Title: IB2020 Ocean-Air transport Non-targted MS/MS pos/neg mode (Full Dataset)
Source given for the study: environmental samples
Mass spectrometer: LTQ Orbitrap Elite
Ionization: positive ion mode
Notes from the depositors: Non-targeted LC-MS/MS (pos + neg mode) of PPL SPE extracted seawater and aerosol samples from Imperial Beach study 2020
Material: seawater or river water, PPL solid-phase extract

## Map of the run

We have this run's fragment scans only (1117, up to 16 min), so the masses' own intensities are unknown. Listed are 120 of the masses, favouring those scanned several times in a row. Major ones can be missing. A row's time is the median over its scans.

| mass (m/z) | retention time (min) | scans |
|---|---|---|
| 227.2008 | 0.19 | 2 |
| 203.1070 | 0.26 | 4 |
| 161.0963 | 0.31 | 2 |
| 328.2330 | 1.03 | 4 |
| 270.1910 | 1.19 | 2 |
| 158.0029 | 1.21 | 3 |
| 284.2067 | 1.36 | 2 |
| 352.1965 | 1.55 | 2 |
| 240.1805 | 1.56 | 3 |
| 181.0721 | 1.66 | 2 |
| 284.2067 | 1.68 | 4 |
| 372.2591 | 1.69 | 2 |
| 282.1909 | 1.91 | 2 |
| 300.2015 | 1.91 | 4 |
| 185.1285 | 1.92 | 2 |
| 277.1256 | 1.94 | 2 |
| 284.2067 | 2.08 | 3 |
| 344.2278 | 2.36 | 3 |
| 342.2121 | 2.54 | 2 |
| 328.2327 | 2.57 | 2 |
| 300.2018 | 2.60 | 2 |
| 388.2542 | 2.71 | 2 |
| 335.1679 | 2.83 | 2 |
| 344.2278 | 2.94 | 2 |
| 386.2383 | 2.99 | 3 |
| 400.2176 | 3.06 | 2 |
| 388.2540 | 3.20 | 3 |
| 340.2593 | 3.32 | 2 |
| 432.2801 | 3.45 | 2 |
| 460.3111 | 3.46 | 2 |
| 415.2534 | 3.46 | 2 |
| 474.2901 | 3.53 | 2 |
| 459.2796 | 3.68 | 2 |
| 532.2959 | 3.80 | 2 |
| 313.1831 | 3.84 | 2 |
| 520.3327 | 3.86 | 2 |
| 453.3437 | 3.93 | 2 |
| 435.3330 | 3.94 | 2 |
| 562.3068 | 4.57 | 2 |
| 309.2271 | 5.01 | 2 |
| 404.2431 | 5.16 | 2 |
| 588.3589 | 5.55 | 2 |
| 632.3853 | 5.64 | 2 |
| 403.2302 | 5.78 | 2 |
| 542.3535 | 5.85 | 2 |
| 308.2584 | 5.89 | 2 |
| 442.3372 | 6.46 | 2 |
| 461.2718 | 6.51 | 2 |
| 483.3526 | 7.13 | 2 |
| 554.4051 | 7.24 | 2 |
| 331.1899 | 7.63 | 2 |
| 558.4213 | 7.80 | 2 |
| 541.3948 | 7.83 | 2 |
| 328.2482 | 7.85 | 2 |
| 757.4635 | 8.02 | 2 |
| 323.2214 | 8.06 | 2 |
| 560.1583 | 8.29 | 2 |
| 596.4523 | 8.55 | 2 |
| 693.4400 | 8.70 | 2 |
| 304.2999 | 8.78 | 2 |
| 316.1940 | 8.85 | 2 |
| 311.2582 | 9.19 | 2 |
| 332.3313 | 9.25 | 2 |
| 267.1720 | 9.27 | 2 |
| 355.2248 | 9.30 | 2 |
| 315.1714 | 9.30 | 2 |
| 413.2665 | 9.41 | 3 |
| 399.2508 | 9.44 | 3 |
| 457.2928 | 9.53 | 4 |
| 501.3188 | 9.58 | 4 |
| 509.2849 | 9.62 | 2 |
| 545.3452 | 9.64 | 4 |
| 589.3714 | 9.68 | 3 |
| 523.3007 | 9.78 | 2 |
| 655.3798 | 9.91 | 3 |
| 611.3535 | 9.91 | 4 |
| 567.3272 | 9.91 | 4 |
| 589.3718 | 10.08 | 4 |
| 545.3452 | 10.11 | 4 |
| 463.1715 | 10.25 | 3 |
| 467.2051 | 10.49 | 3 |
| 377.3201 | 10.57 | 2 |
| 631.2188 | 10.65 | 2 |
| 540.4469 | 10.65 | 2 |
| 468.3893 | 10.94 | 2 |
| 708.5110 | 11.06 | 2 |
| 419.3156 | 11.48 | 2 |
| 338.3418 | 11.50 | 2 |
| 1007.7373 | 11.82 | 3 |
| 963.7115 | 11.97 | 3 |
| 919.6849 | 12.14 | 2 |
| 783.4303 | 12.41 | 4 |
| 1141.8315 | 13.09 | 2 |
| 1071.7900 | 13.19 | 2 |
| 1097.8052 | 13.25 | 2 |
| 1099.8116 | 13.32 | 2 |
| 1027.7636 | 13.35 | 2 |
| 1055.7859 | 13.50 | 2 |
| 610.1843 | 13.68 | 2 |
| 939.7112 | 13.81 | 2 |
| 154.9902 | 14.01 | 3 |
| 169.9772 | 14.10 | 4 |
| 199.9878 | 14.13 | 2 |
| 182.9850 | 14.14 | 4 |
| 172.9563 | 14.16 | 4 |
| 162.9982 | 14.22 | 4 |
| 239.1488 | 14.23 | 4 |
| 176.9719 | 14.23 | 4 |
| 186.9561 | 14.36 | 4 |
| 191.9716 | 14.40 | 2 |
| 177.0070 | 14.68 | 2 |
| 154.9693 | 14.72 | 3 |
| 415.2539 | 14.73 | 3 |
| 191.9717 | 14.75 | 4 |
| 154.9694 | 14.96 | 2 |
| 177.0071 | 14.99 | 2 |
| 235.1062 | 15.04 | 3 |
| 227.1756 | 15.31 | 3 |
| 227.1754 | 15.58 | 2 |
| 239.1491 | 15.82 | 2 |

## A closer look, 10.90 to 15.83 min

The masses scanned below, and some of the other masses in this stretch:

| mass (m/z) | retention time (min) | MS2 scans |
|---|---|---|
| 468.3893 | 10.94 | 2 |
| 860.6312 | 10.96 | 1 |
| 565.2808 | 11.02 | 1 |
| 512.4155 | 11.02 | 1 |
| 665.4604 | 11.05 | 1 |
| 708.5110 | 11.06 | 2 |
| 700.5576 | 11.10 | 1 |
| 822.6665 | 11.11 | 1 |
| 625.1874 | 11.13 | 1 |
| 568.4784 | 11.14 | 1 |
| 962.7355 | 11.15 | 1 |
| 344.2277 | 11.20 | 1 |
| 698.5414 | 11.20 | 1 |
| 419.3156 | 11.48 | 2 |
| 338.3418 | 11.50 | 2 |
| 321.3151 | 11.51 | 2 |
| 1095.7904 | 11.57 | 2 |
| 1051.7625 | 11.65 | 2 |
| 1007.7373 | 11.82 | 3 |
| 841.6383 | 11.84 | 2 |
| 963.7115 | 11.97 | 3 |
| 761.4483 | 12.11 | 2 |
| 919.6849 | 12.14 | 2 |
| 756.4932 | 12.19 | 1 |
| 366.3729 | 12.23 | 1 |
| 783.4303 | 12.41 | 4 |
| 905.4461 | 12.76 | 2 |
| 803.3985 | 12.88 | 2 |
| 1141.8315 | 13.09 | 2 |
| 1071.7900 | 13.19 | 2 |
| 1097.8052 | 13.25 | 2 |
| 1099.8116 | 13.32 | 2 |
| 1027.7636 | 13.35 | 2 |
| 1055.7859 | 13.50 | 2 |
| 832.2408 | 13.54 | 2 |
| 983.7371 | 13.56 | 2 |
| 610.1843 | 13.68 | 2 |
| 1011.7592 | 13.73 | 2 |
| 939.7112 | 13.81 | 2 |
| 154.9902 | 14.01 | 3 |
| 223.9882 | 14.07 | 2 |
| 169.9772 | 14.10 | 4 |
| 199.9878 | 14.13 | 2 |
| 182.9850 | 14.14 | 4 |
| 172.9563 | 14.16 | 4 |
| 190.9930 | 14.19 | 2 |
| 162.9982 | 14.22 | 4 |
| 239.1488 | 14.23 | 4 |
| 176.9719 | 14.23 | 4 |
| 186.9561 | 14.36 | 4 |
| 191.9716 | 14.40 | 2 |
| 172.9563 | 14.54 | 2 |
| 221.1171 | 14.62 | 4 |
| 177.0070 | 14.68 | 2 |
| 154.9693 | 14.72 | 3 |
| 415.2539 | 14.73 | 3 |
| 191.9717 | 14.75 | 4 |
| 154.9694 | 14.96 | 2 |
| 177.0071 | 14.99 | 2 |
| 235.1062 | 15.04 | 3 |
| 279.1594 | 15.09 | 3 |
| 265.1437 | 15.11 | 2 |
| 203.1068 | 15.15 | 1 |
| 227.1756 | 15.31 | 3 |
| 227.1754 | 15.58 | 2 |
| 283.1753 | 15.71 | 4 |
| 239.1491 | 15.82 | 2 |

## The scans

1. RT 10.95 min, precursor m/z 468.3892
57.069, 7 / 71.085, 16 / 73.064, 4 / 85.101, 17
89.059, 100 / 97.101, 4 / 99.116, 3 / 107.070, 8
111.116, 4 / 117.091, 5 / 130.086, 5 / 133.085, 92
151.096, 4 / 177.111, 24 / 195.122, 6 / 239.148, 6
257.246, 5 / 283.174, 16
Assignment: Assigned ions: 283.174 C12H27O7+, 107.070 C4H11O3+, 85.101 C6H13+, 71.085 C5H11+. Ion C24H54NO7+, likely [M+NH4]+ of C24H50O7; structure open. Class: Organooxygen compounds.
Possible structures for C24H50O7 [M+NH4]+ (probability): Hexaethylene glycol monododecyl ether, CCCCCCCCCCCCOCCOCCOCCOCCOCCOCCO 38%; CCCCCCCCCCC(C)OCCOCCOCCOCCOCCOCCO (in silico) 5%; other 57%

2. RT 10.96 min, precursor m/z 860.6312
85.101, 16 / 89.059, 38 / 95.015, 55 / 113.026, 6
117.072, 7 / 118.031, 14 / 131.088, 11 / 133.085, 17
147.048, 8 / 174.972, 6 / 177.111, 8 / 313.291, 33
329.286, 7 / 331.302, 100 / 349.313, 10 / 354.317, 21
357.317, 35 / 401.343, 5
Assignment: Ion formula probably C43H90NO15+. The call may need more than this one scan.

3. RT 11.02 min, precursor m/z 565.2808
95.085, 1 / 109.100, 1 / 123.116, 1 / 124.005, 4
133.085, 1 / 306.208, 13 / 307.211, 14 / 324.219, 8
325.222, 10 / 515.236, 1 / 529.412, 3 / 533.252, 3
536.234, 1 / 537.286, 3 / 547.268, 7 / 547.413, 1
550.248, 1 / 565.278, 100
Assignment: Losses from the precursor: H2O to 547.268, CH4O to 533.252. Ion formula probably C34H37N4O4+. Class: Tetrapyrroles and derivatives.

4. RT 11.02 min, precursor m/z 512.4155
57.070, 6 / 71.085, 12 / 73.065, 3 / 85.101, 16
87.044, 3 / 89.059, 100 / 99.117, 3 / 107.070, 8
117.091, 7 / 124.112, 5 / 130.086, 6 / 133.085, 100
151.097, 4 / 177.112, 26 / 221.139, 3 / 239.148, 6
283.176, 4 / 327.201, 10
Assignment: Assigned product ions: 327.201 C14H31O8+, 177.112 C8H17O4+, 133.085 C6H13O3+, 89.059 C4H9O2+, 85.101 C6H13+, 71.085 C5H11+. Composition C26H58NO8+; not identified further. Class: Organooxygen compounds.

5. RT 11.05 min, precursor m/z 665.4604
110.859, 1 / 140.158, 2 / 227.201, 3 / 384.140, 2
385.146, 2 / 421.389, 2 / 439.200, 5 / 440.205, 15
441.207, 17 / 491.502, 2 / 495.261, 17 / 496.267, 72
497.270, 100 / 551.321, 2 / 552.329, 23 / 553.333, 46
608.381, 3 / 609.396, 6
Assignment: Ion formula probably C42H64O4P+. The selected precursor is its M+2 isotope peak.

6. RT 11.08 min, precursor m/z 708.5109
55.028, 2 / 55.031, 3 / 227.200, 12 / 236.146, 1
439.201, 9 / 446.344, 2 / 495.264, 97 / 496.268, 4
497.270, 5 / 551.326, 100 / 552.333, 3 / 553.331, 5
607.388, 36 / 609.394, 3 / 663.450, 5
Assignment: Ranked ion formulas (unconfirmed): C44H71NO4P+, score 0.15.

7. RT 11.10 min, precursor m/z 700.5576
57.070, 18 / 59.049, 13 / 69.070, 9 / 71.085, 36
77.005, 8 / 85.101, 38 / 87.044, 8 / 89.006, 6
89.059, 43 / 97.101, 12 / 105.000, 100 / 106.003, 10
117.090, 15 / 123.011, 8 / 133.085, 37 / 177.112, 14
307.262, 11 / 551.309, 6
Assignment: Ion C36H78NO11+, likely [M+NH4]+ of C36H74O11; structure open. A better scan would help confirm this.
Possible structures for C36H74O11 [M+NH4]+ (probability): CCCCCCCCCCCCCCCCOCCOCCOCCOCCOCCOCCOCCOCCOCCOCCO 45%; other 55%

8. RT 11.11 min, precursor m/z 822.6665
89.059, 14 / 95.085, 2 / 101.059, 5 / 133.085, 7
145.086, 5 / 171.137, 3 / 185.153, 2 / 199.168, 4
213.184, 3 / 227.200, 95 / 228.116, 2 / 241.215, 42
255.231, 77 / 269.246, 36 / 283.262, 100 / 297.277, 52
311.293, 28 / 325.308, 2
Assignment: Fragments with one fitting formula: 133.085 C6H13O3+, 101.059 C5H9O2+, 89.059 C4H9O2+.

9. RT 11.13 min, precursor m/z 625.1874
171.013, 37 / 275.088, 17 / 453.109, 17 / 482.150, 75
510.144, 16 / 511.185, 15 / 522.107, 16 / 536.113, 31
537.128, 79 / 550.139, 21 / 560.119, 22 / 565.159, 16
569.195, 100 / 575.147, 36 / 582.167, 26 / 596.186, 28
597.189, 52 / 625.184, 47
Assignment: Losses from the precursor: CO to 597.189.

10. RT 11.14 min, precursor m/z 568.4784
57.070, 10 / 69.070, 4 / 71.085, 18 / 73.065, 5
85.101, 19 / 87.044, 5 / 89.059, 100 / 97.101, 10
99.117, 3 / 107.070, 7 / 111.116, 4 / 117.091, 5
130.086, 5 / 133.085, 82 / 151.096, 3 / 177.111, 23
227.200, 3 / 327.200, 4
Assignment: Assigned product ions: 97.101 C7H13+, 85.101 C6H13+, 71.085 C5H11+. [M+NH4]+ of C30H62O8; a weak lead is CCCCCCCCCCCCCCCCOCCOCCOCCOCCOCCOCCOCCO or something close to it.

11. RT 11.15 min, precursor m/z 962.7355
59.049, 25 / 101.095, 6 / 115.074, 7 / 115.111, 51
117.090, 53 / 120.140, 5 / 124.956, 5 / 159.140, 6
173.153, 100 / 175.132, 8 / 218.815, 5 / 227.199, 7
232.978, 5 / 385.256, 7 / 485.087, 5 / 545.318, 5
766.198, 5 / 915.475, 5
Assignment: Fragments with one fitting formula: 173.153 C10H21O2+, 117.090 C6H13O2+, 115.111 C7H15O+, 101.095 C6H13O+, 59.049 C3H7O+.

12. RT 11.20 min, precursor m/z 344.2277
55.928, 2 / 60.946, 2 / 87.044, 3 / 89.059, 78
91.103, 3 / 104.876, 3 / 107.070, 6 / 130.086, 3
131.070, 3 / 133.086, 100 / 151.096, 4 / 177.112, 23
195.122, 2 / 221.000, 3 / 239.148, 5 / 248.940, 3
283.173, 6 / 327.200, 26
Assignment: Fragment formulas: 327.200 C14H31O8+, 177.112 C8H17O4+, 133.086 C6H13O3+, 89.059 C4H9O2+. Best structure, with high confidence: heptaethylene glycol, OCCOCCOCCOCCOCCOCCOCCO (C14H30O8, [M+NH4]+). Class: Organooxygen compounds.
Possible structures for C14H30O8 [M+NH4]+ (probability): heptaethylene glycol, OCCOCCOCCOCCOCCOCCOCCO 95%; other 5%

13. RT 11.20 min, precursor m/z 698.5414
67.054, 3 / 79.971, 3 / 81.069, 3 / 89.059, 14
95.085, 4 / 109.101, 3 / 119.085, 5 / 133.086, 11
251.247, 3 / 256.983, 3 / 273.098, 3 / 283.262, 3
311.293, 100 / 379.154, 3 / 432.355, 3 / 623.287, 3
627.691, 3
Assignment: Ion C36H76NO11+, likely [M+NH4]+ of C36H72O11; structure open. Class: Fatty Acyls.
Possible structures for C36H72O11 [M+NH4]+ (probability): CCCCCCCCCCCCCCCCCC(=O)OCCOCCOCCOCCOCCOCCOCCOCCOCCO 49%; other 51%

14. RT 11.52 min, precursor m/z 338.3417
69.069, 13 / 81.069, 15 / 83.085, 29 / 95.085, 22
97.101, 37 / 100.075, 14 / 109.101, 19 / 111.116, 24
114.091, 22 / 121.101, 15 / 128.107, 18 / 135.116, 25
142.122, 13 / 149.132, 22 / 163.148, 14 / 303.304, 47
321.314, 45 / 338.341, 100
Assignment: Fragment formulas: 321.314 C22H41O+, 303.304 C22H39+, 135.116 C10H15+, 111.116 C8H15+, 97.101 C7H13+, 83.085 C6H11+. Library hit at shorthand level: FA 22:1 amide | C22H43NO | [M+H]+. Double-bond position and branching are not determined. Belongs to fatty acid amide.

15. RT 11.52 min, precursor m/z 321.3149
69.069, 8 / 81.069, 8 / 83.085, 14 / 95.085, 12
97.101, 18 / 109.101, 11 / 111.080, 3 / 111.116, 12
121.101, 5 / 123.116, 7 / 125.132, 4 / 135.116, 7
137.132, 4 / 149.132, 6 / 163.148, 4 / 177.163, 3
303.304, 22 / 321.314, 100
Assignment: Appears at about the same time as scan 14, and the two masses fit one molecule, C22H43NO, as [M+H]+ there and [M+H-NH3]+ here. So this ion is probably C22H41O+.

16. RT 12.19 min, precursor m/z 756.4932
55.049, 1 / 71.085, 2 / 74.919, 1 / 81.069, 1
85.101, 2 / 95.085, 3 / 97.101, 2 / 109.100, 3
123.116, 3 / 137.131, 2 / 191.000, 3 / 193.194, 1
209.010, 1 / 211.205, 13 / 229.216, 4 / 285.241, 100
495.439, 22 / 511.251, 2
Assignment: Fragments: 495.439 C31H59O4+, 285.241 C17H33O3+, 211.205 C14H27O+. Lipid: SQDG 14:0_14:0 (C37H70O12S, [M+NH4]+). Branching and the place of the chain on the backbone are not determined.

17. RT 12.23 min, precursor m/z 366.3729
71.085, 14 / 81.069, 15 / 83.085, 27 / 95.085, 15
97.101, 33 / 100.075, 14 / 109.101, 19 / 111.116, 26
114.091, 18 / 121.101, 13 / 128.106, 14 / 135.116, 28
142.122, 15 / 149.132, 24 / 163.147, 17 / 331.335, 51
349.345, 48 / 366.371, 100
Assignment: Assigned product ions: 349.345 C24H45O+, 331.335 C24H43+. Ion C24H48NO+, likely [M+H]+ of C24H47NO; structure open.

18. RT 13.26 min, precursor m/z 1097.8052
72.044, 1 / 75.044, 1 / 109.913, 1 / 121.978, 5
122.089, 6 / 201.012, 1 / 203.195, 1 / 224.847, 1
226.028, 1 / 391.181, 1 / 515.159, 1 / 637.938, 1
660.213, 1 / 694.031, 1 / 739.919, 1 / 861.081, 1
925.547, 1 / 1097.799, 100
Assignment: Fragments with one fitting formula: 75.044 C3H7O2+, 72.044 C3H6NO+.

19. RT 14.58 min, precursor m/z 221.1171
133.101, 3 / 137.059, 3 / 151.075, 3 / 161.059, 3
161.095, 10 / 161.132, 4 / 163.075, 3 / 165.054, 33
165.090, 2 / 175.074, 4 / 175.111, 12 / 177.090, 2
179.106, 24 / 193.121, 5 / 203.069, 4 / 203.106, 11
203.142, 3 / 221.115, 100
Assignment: Composition C13H17O3+; not identified further.

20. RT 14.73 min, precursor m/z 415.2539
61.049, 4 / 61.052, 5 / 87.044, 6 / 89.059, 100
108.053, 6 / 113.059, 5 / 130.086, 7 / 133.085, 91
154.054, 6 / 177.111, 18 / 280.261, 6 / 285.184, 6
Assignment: Peaks explained: 177.111 C8H17O4+, 133.085 C6H13O3+, 113.059 C6H9O2+, 89.059 C4H9O2+, 87.044 C4H7O2+. Nonaethylene glycol, OCCOCCOCCOCCOCCOCCOCCOCCOCCO or a close isomer (C18H38O10, [M+H]+).
Possible structures for C18H38O10 [M+H]+ (probability): Nonaethylene glycol, OCCOCCOCCOCCOCCOCCOCCOCCOCCO 45%; other 55%

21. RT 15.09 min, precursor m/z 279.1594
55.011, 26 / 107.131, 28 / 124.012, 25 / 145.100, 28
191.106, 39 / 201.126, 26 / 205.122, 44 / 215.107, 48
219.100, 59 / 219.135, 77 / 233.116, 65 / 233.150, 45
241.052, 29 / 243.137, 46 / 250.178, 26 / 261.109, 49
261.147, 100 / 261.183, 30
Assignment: Fragments: 261.147 C16H21O3+, 233.116 C14H17O3+. Composition C16H23O4+; not identified further.

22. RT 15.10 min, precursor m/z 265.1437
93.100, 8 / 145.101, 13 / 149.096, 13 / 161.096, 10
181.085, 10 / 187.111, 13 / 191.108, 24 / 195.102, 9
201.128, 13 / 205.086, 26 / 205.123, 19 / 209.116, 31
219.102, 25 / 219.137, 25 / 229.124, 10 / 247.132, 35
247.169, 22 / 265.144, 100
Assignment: Fragments: 247.132 C15H19O3+, 219.137 C14H19O2+, 219.102 C13H15O3+, 209.116 C12H17O3+, 187.111 C13H15O+, 145.101 C11H13+. Ion C15H21O4+, likely [M+H]+ of C15H20O4; structure open.

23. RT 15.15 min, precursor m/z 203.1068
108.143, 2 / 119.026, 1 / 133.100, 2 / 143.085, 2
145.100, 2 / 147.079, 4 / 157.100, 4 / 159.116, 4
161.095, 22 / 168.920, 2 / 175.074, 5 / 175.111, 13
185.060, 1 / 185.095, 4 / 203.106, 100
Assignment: Fragments: 175.111 C12H15O+, 161.095 C11H13O+. Composition C13H15O2+; not identified further.

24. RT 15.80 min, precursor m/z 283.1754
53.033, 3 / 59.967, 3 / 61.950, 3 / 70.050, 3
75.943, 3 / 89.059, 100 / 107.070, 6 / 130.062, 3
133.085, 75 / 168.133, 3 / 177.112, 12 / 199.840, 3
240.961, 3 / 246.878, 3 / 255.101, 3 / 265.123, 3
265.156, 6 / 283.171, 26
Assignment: Assigned ions: 177.112 C8H17O4+, 133.085 C6H13O3+, 89.059 C4H9O2+. Composition C12H27O7+; not identified further. Class: Organooxygen compounds. May be an in-source fragment.

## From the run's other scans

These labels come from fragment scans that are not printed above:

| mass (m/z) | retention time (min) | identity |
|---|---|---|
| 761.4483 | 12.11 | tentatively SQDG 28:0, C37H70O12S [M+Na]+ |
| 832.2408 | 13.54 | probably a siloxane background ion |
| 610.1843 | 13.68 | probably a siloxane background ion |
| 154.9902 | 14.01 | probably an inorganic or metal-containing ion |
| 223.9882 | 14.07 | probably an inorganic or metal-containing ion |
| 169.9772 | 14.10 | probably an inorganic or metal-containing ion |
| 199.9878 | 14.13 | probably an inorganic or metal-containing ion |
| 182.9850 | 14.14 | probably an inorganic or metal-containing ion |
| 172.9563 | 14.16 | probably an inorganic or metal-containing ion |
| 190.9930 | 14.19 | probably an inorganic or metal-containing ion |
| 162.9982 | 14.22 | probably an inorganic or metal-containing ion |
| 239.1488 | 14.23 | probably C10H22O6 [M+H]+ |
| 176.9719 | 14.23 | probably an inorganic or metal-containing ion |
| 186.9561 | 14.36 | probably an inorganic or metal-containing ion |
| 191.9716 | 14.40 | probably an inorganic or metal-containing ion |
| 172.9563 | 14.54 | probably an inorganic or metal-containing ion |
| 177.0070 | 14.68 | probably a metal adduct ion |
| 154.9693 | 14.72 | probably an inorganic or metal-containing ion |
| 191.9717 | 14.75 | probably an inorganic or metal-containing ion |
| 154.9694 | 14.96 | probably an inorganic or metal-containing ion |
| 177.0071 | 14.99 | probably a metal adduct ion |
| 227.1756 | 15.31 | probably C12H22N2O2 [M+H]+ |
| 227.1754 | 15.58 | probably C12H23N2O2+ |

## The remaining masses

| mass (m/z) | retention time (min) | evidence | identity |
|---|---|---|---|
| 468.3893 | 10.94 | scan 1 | probably C24H50O7 [M+NH4]+ |
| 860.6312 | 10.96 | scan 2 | tentatively C43H90NO15+ |
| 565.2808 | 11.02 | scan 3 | tentatively C34H37N4O4+ |
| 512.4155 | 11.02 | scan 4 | C26H58NO8+ |
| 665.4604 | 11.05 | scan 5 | perhaps an isotope peak of C42H64O4P+ |
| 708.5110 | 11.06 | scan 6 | unknown |
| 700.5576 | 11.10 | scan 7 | probably C36H74O11 [M+NH4]+ |
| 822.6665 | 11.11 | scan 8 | unknown |
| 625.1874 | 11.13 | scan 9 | unknown |
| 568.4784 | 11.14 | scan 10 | tentatively CCCCCCCCCCCCCCCCOCCOCCOCCOCCOCCOCCOCCO or an isomer, C30H62O8 [M+NH4]+, usually a lab contaminant |
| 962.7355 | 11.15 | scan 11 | unknown |
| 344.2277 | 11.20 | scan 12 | heptaethylene glycol, C14H30O8 [M+NH4]+, usually a lab contaminant |
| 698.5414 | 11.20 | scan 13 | probably C36H72O11 [M+NH4]+ |
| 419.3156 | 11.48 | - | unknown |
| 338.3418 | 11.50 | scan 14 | putatively FA 22:1 amide, C22H43NO [M+H]+, usually a lab contaminant |
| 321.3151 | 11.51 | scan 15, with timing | probably [M+H-NH3]+ of the molecule that gives 338.3418 (putatively FA 22:1 amide), usually a lab contaminant |
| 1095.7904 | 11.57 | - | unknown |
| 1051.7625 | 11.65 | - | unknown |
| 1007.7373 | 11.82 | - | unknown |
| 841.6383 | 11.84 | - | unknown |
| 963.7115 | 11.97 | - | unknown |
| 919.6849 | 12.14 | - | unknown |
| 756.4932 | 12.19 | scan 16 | SQDG 14:0_14:0, C37H70O12S [M+NH4]+ |
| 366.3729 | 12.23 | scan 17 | probably C24H47NO [M+H]+ |
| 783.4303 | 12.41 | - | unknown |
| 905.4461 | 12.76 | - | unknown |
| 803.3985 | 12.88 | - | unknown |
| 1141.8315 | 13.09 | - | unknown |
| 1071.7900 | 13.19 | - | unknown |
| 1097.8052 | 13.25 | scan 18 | unknown |
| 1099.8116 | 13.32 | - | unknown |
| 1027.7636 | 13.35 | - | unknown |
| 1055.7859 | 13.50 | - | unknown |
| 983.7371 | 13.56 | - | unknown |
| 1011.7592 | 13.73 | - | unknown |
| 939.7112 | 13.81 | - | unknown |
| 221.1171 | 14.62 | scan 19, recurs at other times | C13H17O3+ (perhaps background, or a peak's tail) |
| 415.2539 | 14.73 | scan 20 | Nonaethylene glycol or an isomer, C18H38O10 [M+H]+, usually a lab contaminant |
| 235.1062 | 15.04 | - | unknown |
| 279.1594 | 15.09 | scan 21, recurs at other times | C16H23O4+ (perhaps background, or a peak's tail) |
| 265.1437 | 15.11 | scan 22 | probably C15H20O4 [M+H]+ |
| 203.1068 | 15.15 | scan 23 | C13H15O2+ |
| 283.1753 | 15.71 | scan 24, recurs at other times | C12H27O7+ (perhaps background, or a peak's tail) |
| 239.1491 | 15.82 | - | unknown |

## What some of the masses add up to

- At 11.50 min, 2 masses probably come from one molecule, putatively FA 22:1 amide (C22H43NO), usually a lab contaminant: 338.3418 [M+H]+ and 321.3151 [M+H-NH3]+.